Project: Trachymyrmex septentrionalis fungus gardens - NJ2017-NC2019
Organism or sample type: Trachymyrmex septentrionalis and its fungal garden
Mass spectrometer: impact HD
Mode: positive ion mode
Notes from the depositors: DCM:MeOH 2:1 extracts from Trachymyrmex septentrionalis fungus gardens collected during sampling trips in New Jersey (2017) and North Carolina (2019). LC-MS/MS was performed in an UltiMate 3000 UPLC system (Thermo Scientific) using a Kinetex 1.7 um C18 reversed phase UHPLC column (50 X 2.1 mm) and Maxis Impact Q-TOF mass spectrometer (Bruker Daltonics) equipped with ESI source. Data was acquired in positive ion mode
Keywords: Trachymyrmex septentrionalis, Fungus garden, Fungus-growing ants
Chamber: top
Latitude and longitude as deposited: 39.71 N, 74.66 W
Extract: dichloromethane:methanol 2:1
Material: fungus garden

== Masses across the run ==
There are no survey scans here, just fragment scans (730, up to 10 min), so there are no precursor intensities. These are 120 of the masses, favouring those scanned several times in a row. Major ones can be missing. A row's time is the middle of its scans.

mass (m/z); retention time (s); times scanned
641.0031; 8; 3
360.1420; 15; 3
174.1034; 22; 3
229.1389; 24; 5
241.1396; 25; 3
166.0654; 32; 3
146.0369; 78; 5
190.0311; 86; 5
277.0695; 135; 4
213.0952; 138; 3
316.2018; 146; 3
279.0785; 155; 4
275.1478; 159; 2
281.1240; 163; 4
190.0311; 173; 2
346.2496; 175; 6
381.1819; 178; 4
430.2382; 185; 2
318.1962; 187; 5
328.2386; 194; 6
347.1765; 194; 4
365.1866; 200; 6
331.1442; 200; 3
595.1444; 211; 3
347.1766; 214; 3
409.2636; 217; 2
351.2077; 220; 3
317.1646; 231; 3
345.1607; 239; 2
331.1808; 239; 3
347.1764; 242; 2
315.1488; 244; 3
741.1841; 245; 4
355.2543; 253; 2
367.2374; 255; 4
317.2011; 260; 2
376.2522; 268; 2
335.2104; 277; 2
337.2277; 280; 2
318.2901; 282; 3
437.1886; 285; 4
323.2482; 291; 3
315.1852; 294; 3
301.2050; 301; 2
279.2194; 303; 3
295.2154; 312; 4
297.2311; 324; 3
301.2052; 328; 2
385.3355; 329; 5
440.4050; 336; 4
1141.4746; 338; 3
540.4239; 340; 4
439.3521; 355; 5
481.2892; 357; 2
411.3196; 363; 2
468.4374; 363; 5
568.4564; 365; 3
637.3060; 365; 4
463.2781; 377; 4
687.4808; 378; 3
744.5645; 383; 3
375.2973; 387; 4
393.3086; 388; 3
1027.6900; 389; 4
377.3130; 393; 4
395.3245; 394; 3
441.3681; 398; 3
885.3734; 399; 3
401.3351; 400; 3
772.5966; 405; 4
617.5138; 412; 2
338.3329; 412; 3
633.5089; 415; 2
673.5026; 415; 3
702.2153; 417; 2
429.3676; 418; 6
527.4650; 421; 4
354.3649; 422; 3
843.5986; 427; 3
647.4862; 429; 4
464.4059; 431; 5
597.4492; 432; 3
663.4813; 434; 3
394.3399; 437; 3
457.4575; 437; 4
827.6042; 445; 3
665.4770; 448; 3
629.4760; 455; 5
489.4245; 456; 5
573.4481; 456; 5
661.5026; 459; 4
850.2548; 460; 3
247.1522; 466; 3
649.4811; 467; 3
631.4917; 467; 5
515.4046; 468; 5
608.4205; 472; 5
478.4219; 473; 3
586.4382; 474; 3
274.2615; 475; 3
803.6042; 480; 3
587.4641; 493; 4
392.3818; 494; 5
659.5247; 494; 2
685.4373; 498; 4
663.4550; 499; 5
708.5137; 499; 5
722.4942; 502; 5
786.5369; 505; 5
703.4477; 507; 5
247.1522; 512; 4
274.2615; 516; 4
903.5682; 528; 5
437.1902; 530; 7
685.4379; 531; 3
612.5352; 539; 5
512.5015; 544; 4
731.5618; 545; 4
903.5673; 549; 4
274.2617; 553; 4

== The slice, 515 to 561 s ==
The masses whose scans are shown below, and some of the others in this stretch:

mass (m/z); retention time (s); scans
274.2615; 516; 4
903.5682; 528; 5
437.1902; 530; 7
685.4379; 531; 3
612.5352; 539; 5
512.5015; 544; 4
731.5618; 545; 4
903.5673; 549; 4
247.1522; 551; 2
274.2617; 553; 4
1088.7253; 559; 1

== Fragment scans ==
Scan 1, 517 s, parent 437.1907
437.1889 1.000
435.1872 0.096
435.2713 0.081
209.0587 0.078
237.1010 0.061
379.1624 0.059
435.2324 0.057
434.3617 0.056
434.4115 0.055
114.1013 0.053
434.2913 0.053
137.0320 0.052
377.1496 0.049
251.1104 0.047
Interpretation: Tentative composition C25H29N2O3S+. This scan alone may not settle the call.

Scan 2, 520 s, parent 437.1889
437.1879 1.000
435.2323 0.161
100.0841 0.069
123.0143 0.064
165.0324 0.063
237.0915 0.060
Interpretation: Tentative composition C25H29N2O3S+. This scan alone may not settle the call.

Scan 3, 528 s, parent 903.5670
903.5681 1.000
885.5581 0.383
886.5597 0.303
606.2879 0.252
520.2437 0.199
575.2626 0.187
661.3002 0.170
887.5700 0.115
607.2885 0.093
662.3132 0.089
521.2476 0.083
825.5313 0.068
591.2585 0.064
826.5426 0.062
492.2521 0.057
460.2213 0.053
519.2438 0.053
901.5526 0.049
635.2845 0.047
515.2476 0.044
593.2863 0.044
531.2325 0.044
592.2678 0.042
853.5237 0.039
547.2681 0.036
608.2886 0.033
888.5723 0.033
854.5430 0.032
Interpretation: Tentative composition C55H75N4O7+. This scan alone may not settle the call. Confidence 0.68.
Fragment ions:
903.5681: precursor
886.5597: C55H74N4O6+•
853.5237: C54H69N4O5+
825.5313: C53H69N4O4+ (C2H6O3 lost)
662.3132: C41H44NO7+
661.3002: C39H41N4O6+
635.2845: C37H39N4O6+
591.2585: C35H35N4O5+
575.2626: C32H37N3O7+•
547.2681: C33H39O7+
520.2437: C29H34N3O6+
460.2213: C24H32N2O7+•

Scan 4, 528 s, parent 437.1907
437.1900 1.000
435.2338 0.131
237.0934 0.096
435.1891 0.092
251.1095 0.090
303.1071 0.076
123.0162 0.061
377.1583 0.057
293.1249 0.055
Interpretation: Tentative composition C25H29N2O3S+. This scan alone may not settle the call.

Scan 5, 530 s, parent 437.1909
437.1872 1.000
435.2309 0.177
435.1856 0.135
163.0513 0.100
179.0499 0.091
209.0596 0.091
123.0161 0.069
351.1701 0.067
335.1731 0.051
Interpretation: Tentative composition C25H29N2O3S+. This scan alone may not settle the call.

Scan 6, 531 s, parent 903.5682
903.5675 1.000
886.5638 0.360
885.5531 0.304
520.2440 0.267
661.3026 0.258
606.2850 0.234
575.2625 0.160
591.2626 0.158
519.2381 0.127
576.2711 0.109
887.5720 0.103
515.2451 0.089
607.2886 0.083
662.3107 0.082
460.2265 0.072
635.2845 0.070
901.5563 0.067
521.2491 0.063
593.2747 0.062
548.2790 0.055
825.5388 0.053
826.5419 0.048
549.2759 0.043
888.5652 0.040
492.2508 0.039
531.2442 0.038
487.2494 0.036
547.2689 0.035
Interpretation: Ion C55H75N4O7+, likely [M+H]+ of C55H74N4O7; structure open. Confidence 0.82. Likely class: Tetrapyrroles and derivatives. This scan alone may not settle the call.
Fragment ions:
903.5675: precursor
885.5531: C55H73N4O6+ (H2O lost)
825.5388: C51H73N2O7+ (C4H2N2 lost)
662.3107: C41H44NO7+
661.3026: C39H41N4O6+
635.2845: C37H39N4O6+
606.2850: C38H40NO6+
593.2747: C35H37N4O5+
591.2626: C37H37NO6+•
576.2711: C32H38N3O7+
575.2625: C32H37N3O7+•
549.2759: C35H37N2O4+
548.2790: C36H38NO4+
520.2440: C29H34N3O6+
515.2451: C33H31N4O2+
460.2265: C32H30NO2+

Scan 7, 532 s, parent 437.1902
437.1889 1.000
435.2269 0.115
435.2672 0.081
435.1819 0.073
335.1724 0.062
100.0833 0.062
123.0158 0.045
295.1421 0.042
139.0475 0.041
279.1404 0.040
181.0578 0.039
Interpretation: Tentative composition C25H29N2O3S+. This scan alone may not settle the call.

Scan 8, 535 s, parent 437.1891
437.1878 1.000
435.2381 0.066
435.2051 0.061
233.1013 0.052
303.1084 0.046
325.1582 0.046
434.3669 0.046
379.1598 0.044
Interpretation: Tentative composition C25H29N2O3S+. This scan alone may not settle the call.

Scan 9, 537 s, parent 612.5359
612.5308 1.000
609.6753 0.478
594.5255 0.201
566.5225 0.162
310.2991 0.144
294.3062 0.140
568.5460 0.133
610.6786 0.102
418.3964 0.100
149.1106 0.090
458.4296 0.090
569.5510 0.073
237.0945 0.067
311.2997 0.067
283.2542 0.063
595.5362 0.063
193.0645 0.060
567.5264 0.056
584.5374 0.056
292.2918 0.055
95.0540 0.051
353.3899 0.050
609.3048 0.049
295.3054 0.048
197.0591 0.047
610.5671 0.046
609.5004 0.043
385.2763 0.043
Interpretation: Mass differences fit H2O to 594.5255, CO2 to 568.5460. No confident formula. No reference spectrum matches.

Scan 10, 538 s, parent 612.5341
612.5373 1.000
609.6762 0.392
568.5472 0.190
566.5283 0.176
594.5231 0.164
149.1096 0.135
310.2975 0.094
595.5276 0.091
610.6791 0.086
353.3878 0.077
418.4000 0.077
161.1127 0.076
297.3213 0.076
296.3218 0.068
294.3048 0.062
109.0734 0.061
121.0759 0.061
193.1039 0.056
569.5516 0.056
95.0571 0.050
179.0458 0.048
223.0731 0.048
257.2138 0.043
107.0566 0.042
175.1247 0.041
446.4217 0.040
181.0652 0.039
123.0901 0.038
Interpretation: Mass differences fit H2O to 594.5231, CH2O2 to 566.5283. By mass alone: 121.0759 C7H9N2+. No confident formula. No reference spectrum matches.

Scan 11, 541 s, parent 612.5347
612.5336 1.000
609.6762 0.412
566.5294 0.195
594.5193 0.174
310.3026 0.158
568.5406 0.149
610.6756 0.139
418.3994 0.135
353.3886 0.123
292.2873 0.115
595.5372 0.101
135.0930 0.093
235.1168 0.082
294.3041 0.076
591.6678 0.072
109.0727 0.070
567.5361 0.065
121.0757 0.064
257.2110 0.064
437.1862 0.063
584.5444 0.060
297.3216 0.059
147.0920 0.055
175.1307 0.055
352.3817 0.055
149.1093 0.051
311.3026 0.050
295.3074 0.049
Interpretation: By mass alone: 147.0920 C9H11N2+, 121.0757 C7H9N2+. No confident formula. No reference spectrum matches.

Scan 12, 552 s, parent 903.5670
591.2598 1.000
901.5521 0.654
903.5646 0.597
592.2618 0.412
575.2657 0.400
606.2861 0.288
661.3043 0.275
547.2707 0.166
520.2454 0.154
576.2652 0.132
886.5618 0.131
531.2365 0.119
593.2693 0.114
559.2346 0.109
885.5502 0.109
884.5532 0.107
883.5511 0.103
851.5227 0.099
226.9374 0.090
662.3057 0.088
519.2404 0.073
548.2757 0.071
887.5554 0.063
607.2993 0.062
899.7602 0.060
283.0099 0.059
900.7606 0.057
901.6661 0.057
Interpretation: Tentative composition C55H75N4O7+. This spectrum alone may not be enough to confirm it. Confidence 0.57.
Fragment ions:
903.5646: precursor
886.5618: C55H74N4O6+•
885.5502: C55H73N4O6+ (H2O lost)
661.3043: C41H43NO7+•
606.2861: C38H40NO6+
591.2598: C35H35N4O5+
575.2657: C35H35N4O4+
559.2346: C34H31N4O4+

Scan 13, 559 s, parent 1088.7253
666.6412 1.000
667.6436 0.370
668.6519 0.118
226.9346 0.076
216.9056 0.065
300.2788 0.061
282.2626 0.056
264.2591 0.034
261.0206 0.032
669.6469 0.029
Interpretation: Tentative composition C54H107NO18P+. Confidence 0.73. Likely class: Sphingolipids.
Fragment ions:
666.6412: C42H84NO4+

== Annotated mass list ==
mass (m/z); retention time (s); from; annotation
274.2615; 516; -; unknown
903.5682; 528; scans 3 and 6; probably C55H74N4O7 [M+H]+
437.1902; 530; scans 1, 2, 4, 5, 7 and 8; tentatively C25H29N2O3S+
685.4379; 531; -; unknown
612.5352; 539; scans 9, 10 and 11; unknown
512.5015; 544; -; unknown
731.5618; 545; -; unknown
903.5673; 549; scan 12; tentatively C55H75N4O7+
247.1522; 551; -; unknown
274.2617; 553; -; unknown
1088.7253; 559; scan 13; tentatively C54H107NO18P+